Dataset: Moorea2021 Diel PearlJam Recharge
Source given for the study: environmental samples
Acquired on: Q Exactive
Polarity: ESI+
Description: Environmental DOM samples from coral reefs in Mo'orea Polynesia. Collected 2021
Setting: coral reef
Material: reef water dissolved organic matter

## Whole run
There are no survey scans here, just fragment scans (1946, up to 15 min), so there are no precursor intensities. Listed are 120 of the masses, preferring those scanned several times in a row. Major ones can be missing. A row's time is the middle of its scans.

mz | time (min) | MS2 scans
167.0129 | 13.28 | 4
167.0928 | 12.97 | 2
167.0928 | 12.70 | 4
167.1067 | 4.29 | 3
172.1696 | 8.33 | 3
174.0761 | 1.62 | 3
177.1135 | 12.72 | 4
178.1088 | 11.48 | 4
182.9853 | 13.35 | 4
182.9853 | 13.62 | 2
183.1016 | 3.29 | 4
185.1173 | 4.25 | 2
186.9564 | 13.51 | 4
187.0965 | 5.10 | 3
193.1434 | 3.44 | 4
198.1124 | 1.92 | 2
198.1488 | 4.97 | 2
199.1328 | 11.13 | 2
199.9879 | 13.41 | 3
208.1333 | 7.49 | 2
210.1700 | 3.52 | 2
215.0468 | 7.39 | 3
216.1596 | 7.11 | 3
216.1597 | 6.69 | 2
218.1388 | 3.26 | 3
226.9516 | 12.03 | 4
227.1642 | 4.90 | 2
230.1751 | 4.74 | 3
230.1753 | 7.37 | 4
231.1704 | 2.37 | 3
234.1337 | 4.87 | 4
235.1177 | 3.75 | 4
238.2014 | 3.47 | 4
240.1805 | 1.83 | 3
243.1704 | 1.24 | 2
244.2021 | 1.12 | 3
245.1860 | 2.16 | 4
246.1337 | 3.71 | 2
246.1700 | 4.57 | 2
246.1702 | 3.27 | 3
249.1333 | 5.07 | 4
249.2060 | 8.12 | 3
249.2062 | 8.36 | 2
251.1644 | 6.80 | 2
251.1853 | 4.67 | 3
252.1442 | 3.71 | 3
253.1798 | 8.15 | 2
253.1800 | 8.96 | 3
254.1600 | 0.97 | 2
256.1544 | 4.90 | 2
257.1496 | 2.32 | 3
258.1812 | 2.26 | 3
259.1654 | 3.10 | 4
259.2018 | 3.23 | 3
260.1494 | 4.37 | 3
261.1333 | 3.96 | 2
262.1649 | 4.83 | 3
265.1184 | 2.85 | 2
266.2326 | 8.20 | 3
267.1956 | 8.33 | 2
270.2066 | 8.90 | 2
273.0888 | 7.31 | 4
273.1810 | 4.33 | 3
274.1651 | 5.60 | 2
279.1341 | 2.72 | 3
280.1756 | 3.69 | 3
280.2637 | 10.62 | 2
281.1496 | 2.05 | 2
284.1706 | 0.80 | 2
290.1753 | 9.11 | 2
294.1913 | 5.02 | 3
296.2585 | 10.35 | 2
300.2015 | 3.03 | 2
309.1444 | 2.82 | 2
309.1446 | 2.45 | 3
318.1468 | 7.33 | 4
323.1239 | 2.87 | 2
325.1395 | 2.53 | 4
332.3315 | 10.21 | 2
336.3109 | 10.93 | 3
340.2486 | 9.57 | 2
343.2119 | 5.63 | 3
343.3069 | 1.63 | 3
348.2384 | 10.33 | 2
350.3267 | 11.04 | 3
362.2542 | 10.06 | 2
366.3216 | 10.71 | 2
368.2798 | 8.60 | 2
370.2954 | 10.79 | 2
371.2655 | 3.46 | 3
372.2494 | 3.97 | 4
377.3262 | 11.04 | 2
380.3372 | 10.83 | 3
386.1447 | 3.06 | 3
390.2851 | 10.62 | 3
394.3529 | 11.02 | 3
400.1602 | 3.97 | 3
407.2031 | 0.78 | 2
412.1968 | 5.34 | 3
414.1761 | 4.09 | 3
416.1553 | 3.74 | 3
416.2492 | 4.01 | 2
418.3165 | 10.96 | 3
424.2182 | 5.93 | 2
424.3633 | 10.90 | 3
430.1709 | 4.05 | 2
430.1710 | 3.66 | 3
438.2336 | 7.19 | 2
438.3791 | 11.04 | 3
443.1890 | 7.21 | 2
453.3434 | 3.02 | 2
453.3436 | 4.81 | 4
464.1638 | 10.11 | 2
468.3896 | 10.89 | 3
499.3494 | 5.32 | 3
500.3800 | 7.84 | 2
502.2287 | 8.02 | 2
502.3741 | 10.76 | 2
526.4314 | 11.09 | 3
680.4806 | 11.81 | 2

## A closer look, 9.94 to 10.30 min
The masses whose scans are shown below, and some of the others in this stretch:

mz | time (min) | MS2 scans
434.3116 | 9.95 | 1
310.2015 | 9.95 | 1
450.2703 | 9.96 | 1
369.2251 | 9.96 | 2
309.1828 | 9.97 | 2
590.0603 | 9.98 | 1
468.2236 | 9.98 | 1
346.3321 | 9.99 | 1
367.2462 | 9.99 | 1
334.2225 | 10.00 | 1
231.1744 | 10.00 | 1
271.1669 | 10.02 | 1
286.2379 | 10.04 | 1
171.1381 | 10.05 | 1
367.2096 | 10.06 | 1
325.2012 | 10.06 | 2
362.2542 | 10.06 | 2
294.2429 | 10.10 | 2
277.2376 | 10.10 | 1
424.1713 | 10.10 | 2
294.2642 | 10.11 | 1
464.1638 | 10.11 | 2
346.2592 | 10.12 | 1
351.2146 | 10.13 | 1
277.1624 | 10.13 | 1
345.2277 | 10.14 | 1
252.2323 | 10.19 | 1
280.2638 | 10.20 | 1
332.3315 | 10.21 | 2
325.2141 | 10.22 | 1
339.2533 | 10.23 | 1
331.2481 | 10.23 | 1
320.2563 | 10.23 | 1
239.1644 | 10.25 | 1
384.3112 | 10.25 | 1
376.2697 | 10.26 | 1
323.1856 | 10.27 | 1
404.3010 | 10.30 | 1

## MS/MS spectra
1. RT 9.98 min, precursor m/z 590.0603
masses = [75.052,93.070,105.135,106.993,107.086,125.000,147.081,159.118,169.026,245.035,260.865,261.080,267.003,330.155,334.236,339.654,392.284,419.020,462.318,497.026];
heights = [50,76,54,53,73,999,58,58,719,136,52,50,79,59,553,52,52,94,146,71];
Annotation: Fragments with one fitting formula: 107.086 C8H11+, 93.070 C7H9+.

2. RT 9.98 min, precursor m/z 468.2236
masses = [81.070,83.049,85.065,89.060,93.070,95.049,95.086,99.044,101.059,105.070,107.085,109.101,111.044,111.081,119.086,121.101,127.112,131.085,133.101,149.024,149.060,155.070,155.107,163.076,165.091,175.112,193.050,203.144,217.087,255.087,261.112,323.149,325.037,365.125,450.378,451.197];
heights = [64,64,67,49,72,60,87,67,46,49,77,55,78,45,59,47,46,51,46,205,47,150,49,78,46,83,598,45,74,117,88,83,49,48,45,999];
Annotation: C23H34NO9+; most likely C23H30O9 as [M+NH4]+. No structure assigned.
Peak formulas, by exact mass:
- 81.070: C6H9+
- 83.049: C5H7O+
- 85.065: C5H9O+
- 89.060: C4H9O2+
- 93.070: C7H9+
- 95.049: C6H7O+
- 95.086: C7H11+
- 99.044: C5H7O2+
- 101.059: C5H9O2+
- 105.070: C8H9+
- 107.085: C8H11+
- 109.101: C8H13+
- 111.044: C6H7O2+
- 111.081: C7H11O+
- 119.086: C9H11+
- 121.101: C9H13+
- 127.112: C8H15O+
- 131.085: C10H11+
- 133.101: C10H13+
- 149.024: C8H5O3+
- 149.060: C9H9O2+
- 155.070: C8H11O3+
- 155.107: C9H15O2+
- 163.076: C10H11O2+
- 165.091: C10H13O2+
- 175.112: C12H15O+
- 193.050: C10H9O4+
- 203.144: C14H19O+
- 217.087: C13H13O3+
- 255.087: C12H15O6+
- 261.112: C15H17O4+
- 323.149: C17H23O6+ (loss of C6H11NO3)
- 451.197: C23H31O9+ (loss of NH3)

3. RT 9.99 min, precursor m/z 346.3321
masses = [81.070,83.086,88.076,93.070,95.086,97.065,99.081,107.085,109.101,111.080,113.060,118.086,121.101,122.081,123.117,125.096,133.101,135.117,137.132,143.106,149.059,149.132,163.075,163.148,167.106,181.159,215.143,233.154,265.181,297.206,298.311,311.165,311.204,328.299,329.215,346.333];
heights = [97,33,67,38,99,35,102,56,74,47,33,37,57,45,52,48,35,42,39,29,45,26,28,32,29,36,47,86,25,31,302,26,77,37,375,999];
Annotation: Ion formula probably C20H44NO3+. A better scan would help confirm this.
Peak formulas, by exact mass:
- 81.070: C6H9+
- 83.086: C6H11+
- 88.076: C4H10NO+
- 93.070: C7H9+
- 95.086: C7H11+
- 97.065: C6H9O+
- 99.081: C6H11O+
- 107.085: C8H11+
- 109.101: C8H13+
- 111.080: C7H11O+
- 113.060: C6H9O2+
- 118.086: C5H12NO2+
- 121.101: C9H13+
- 122.081: C4H12NO3+
- 123.117: C9H15+
- 125.096: C8H13O+
- 133.101: C10H13+
- 135.117: C10H15+
- 137.132: C10H17+
- 143.106: C8H15O2+
- 149.132: C11H17+
- 163.148: C12H19+
- 181.159: C12H21O+
- 298.311: C19H40NO+ (loss of CH4O2)
- 346.333: precursor

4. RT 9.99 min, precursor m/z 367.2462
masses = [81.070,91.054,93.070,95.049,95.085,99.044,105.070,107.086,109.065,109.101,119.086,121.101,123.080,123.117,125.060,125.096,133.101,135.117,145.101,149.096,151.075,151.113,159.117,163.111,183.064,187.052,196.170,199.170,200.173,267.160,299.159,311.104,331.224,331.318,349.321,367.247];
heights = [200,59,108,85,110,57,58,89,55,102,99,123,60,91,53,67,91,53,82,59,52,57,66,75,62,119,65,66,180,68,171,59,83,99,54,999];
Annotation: Ion formula probably C21H35O5+.
Peak formulas, by exact mass:
- 81.070: C6H9+
- 91.054: C7H7+
- 93.070: C7H9+
- 95.049: C6H7O+
- 95.085: C7H11+
- 99.044: C5H7O2+
- 105.070: C8H9+
- 107.086: C8H11+
- 109.065: C7H9O+
- 109.101: C8H13+
- 119.086: C9H11+
- 121.101: C9H13+
- 123.080: C8H11O+
- 123.117: C9H15+
- 125.060: C7H9O2+
- 125.096: C8H13O+
- 133.101: C10H13+
- 135.117: C10H15+
- 145.101: C11H13+
- 149.096: C10H13O+
- 151.075: C9H11O2+
- 151.113: C10H15O+
- 159.117: C12H15+
- 163.111: C11H15O+
- 199.170: C12H23O2+ (loss of C9H12O3)
- 267.160: C15H23O4+ (loss of C6H12O)
- 367.247: precursor

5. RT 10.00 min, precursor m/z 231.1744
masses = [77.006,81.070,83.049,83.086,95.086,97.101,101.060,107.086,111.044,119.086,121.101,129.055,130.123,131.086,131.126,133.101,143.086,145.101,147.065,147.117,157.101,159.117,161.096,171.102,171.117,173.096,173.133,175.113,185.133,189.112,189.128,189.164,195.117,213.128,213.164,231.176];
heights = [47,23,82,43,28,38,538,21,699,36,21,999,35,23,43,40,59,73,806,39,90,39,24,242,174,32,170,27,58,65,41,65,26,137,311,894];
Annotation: Ion formula probably C16H23O+. Much of the strong signal is not assigned to this ion.

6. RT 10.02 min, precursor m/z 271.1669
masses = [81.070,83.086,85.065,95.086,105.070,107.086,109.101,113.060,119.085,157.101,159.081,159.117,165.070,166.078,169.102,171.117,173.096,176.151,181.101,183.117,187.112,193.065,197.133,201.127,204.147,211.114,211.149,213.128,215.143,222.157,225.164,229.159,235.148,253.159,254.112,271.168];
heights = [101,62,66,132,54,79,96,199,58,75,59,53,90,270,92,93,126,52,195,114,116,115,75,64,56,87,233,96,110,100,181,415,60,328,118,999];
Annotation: C16H24NaO2+; most likely C16H24O2 as [M+Na]+. No structure assigned. A better scan would help confirm this.
Peak formulas, by exact mass:
- 81.070: C6H9+ (loss of C10H15NaO2)
- 83.086: C6H11+ (loss of C10H13NaO2)
- 85.065: C5H9O+ (loss of C11H15NaO)
- 95.086: C7H11+ (loss of C9H13NaO2)
- 105.070: C8H9+ (loss of C8H15NaO2)
- 107.086: C8H11+ (loss of C8H13NaO2)
- 109.101: C8H13+ (loss of C8H11NaO2)
- 113.060: C6H9O2+ (loss of C10H15Na)
- 119.085: C9H11+ (loss of C7H13NaO2)
- 157.101: C12H13+
- 159.081: C11H11O+
- 159.117: C12H15+ (loss of C4H9NaO2)
- 169.102: C13H13+
- 171.117: C13H15+
- 173.096: C12H13O+
- 183.117: C14H15+
- 187.112: C13H15O+
- 197.133: C15H17+
- 201.127: C14H17O+
- 211.149: C16H19+
- 215.143: C15H19O+
- 229.159: C16H21O+
- 271.168: precursor

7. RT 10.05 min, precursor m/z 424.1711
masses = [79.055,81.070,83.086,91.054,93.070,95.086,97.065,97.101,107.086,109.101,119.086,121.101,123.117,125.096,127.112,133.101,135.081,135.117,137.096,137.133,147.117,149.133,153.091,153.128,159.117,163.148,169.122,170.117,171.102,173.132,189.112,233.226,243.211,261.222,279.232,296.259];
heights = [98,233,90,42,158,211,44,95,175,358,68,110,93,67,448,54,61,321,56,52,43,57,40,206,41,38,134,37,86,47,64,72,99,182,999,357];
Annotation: Fragments with one fitting formula: 171.102 C9H15O3+, 169.122 C10H17O2+, 153.128 C10H17O+, 149.133 C11H17+, 137.133 C10H17+, 137.096 C9H13O+, 135.117 C10H15+, 135.081 C9H11O+, 133.101 C10H13+, 127.112 C8H15O+, 125.096 C8H13O+, 123.117 C9H15+, 121.101 C9H13+, 119.086 C9H11+, 109.101 C8H13+, 107.086 C8H11+, 97.101 C7H13+, 95.086 C7H11+, 93.070 C7H9+, 83.086 C6H11+, 81.070 C6H9+, 79.055 C6H7+.

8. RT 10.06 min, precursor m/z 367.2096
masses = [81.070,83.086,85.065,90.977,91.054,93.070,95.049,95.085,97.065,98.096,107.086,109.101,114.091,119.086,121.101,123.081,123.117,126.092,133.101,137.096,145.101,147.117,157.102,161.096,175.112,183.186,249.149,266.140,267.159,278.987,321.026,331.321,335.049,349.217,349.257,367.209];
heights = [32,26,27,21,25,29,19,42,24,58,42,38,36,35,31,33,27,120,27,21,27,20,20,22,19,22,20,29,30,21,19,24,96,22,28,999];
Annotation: C18H32NaO6+; most likely C18H32O6 as [M+Na]+. No structure assigned. Another ion of the same compound would help confirm this.
Peak formulas, by exact mass:
- 81.070: C6H9+
- 83.086: C6H11+
- 85.065: C5H9O+
- 91.054: C7H7+
- 93.070: C7H9+
- 95.049: C6H7O+
- 95.085: C7H11+
- 97.065: C6H9O+
- 107.086: C8H11+
- 109.101: C8H13+
- 119.086: C9H11+
- 121.101: C9H13+
- 123.081: C8H11O+
- 123.117: C9H15+
- 133.101: C10H13+
- 137.096: C9H13O+
- 145.101: C11H13+
- 147.117: C11H15+
- 157.102: C12H13+
- 161.096: C11H13O+
- 175.112: C12H15O+
- 249.149: C15H21O3+
- 267.159: C15H23O4+
- 367.209: precursor

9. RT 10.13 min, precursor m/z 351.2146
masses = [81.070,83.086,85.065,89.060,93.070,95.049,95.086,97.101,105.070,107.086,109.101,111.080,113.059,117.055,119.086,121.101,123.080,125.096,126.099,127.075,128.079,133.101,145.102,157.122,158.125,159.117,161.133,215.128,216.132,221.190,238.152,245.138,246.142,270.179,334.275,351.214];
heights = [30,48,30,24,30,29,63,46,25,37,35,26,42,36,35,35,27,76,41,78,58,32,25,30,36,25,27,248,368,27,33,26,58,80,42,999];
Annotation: Ion formula probably C18H32NaO5+. Another ion of the same compound would help confirm this.

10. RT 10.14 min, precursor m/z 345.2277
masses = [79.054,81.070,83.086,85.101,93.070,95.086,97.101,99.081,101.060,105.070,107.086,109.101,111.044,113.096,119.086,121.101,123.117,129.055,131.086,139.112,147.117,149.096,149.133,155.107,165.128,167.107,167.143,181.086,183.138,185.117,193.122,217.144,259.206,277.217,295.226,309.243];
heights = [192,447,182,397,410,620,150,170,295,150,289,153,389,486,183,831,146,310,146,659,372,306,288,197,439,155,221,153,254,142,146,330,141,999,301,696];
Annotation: Comes out with scan 8, and together they fit one molecule, C18H32O6, as [M+Na]+ there and [M+H]+ here. The ion is then C18H33O6+.
Peak formulas, by exact mass:
- 79.054: C6H7+
- 81.070: C6H9+
- 83.086: C6H11+
- 85.101: C6H13+
- 93.070: C7H9+
- 95.086: C7H11+
- 97.101: C7H13+
- 99.081: C6H11O+
- 101.060: C5H9O2+
- 105.070: C8H9+
- 107.086: C8H11+
- 109.101: C8H13+
- 111.044: C6H7O2+
- 113.096: C7H13O+
- 119.086: C9H11+
- 121.101: C9H13+
- 123.117: C9H15+
- 129.055: C6H9O3+
- 131.086: C10H11+
- 139.112: C9H15O+
- 147.117: C11H15+
- 149.096: C10H13O+
- 149.133: C11H17+ (loss of C7H16O6)
- 155.107: C9H15O2+ (loss of C9H18O4)
- 165.128: C11H17O+ (loss of C7H16O5)
- 167.107: C10H15O2+ (loss of C8H18O4)
- 167.143: C11H19O+ (loss of C7H14O5)
- 181.086: C10H13O3+
- 183.138: C11H19O2+ (loss of C7H14O4)
- 185.117: C10H17O3+ (loss of C8H16O3)
- 217.144: C11H21O4+ (loss of C7H12O2)

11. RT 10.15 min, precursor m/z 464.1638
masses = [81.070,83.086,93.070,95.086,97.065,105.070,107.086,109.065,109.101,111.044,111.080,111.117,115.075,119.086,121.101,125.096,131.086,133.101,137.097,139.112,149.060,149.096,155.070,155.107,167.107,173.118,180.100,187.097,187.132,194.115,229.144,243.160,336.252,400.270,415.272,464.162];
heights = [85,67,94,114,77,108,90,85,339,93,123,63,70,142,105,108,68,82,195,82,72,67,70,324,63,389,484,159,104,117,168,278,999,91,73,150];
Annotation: Fragments with one fitting formula: 173.118 C9H17O3+, 167.107 C10H15O2+, 155.107 C9H15O2+, 155.070 C8H11O3+, 149.096 C10H13O+, 139.112 C9H15O+, 137.097 C9H13O+, 133.101 C10H13+, 131.086 C10H11+, 125.096 C8H13O+, 121.101 C9H13+, 119.086 C9H11+, 115.075 C6H11O2+, 111.117 C8H15+, 111.080 C7H11O+, 111.044 C6H7O2+, 109.101 C8H13+, 109.065 C7H9O+, 107.086 C8H11+, 105.070 C8H9+, 97.065 C6H9O+, 95.086 C7H11+, 93.070 C7H9+, 83.086 C6H11+, 81.070 C6H9+.

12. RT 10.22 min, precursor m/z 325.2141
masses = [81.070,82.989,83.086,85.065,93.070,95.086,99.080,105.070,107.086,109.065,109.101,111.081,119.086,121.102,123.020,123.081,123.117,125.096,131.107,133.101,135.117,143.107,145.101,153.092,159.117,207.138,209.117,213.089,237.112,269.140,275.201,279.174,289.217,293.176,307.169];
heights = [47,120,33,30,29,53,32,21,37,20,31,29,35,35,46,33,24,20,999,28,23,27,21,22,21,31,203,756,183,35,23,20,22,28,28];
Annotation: Ion formula probably C15H34O5P+. A better scan would help confirm this.
Peak formulas, by exact mass:
- 81.070: C6H9+
- 82.989: H4O3P+
- 95.086: C7H11+
- 123.020: C3H8O3P+
- 131.107: C7H15O2+ (loss of C8H19O3P)
- 213.089: C7H18O5P+ (loss of C8H16)

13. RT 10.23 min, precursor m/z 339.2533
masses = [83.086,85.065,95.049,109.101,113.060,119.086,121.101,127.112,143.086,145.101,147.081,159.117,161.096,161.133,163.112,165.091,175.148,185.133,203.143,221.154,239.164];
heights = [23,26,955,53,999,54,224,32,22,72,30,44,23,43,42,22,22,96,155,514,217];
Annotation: C20H35O4+; most likely C20H34O4 as [M+H]+. No structure assigned.
Peak formulas, by exact mass:
- 95.049: C6H7O+
- 109.101: C8H13+
- 113.060: C6H9O2+
- 119.086: C9H11+
- 121.101: C9H13+
- 145.101: C11H13+
- 159.117: C12H15+
- 161.133: C12H17+ (loss of C8H18O4)
- 163.112: C11H15O+ (loss of C9H20O3)
- 185.133: C14H17+
- 221.154: C14H21O2+ (loss of C6H14O2)
- 239.164: C14H23O3+ (loss of C6H12O)

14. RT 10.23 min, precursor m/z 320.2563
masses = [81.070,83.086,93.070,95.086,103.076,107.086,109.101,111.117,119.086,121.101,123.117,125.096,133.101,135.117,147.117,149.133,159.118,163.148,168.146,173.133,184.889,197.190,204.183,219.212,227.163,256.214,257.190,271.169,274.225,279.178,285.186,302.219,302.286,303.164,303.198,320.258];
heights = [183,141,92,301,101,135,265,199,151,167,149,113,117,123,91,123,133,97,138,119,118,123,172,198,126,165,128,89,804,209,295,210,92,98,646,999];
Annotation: Ion formula probably C18H35NNaO2+. Another ion of the same compound would help confirm this.

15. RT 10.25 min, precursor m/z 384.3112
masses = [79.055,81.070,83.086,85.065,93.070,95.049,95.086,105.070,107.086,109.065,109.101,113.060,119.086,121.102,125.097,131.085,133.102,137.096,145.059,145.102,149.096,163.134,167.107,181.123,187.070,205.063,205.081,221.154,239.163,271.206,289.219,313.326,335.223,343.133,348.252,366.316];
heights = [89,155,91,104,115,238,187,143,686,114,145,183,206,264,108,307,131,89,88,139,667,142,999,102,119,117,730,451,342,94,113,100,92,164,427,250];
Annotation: Ion formula probably C22H42NO4+.
Peak formulas, by exact mass:
- 79.055: C6H7+
- 81.070: C6H9+
- 83.086: C6H11+
- 85.065: C5H9O+
- 93.070: C7H9+
- 95.049: C6H7O+
- 95.086: C7H11+
- 105.070: C8H9+
- 107.086: C8H11+
- 109.065: C7H9O+
- 109.101: C8H13+
- 113.060: C6H9O2+
- 119.086: C9H11+
- 121.102: C9H13+
- 125.097: C8H13O+
- 131.085: C10H11+
- 133.102: C10H13+
- 137.096: C9H13O+
- 145.102: C11H13+
- 149.096: C10H13O+
- 163.134: C8H19O3+
- 167.107: C10H15O2+
- 181.123: C11H17O2+
- 239.163: C14H23O3+ (loss of C8H19NO)
- 271.206: C19H27O+

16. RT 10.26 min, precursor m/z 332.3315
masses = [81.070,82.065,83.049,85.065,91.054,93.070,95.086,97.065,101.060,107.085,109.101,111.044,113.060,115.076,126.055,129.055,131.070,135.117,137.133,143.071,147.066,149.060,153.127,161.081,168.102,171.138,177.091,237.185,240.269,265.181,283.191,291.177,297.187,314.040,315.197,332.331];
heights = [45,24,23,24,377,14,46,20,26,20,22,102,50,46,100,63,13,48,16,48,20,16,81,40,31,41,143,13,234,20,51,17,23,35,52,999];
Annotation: Ion formula probably C23H42N+.

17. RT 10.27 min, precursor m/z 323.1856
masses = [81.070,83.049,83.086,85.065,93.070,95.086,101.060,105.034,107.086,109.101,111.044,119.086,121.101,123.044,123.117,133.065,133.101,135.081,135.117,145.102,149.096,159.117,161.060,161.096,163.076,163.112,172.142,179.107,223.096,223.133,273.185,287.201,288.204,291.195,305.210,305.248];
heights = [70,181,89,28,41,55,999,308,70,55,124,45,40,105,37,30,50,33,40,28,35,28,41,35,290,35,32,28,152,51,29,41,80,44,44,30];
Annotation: C18H27O5+; most likely C18H26O5 as [M+H]+. No structure assigned.
Peak formulas, by exact mass:
- 81.070: C6H9+
- 83.049: C5H7O+
- 83.086: C6H11+
- 93.070: C7H9+
- 95.086: C7H11+
- 101.060: C5H9O2+
- 105.034: C7H5O+
- 107.086: C8H11+
- 109.101: C8H13+
- 111.044: C6H7O2+
- 119.086: C9H11+
- 121.101: C9H13+
- 123.044: C7H7O2+
- 133.101: C10H13+ (loss of C8H14O5)
- 135.117: C10H15+ (loss of C8H12O5)
- 161.060: C10H9O2+ (loss of C8H18O3)
- 163.076: C10H11O2+ (loss of C8H16O3)
- 223.096: C12H15O4+ (loss of C6H12O)
- 223.133: C13H19O3+ (loss of C5H8O2)

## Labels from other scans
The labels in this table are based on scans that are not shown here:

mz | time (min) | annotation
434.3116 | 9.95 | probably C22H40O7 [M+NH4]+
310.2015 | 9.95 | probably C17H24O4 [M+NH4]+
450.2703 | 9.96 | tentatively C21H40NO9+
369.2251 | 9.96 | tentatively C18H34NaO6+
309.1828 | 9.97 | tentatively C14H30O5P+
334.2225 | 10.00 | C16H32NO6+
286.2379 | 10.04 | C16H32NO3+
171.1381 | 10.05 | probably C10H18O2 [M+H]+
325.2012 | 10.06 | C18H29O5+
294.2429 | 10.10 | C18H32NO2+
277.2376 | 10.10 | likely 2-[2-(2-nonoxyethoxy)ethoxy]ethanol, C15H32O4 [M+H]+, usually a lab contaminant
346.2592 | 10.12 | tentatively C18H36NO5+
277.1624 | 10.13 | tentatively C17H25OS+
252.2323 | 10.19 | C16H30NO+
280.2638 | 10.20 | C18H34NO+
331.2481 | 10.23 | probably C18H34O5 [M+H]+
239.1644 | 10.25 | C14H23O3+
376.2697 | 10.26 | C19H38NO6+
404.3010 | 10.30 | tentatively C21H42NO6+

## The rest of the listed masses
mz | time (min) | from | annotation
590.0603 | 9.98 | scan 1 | no label
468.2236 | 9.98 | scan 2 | probably C23H30O9 [M+NH4]+
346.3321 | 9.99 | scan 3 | tentatively C20H44NO3+
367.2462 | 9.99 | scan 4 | tentatively C21H35O5+
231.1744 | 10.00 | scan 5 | tentatively C16H23O+ (the spectrum may be mixed)
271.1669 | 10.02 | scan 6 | probably C16H24O2 [M+Na]+
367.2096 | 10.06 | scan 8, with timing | probably [M+Na]+ of the molecule that gives 345.2277 (C18H32O6)
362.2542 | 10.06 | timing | probably [M+NH4]+ of the molecule that gives 345.2277 (C18H32O6)
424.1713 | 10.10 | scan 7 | no label
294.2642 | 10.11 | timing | probably [M+NH4]+ of the molecule that gives 277.2376 (likely 2-[2-(2-nonoxyethoxy)ethoxy]ethanol), usually a lab contaminant
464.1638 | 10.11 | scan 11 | no label
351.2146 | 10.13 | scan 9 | tentatively C18H32NaO5+
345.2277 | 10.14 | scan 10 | probably C18H32O6 [M+H]+
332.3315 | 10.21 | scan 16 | tentatively C23H42N+
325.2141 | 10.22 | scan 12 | tentatively C15H34O5P+
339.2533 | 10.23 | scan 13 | probably C20H34O4 [M+H]+
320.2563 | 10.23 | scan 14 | tentatively C18H35NNaO2+
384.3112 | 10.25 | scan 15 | tentatively C22H42NO4+
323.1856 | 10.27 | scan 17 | probably C18H26O5 [M+H]+

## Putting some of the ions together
- At 10.10 min, 2 masses probably come from one molecule, likely 2-[2-(2-nonoxyethoxy)ethoxy]ethanol (C15H32O4), usually a lab contaminant: 277.2376 [M+H]+ and 294.2642 [M+NH4]+.
- At 10.14 min, 3 masses probably come from one molecule, C18H32O6: 345.2277 [M+H]+, 367.2096 [M+Na]+ and 362.2542 [M+NH4]+.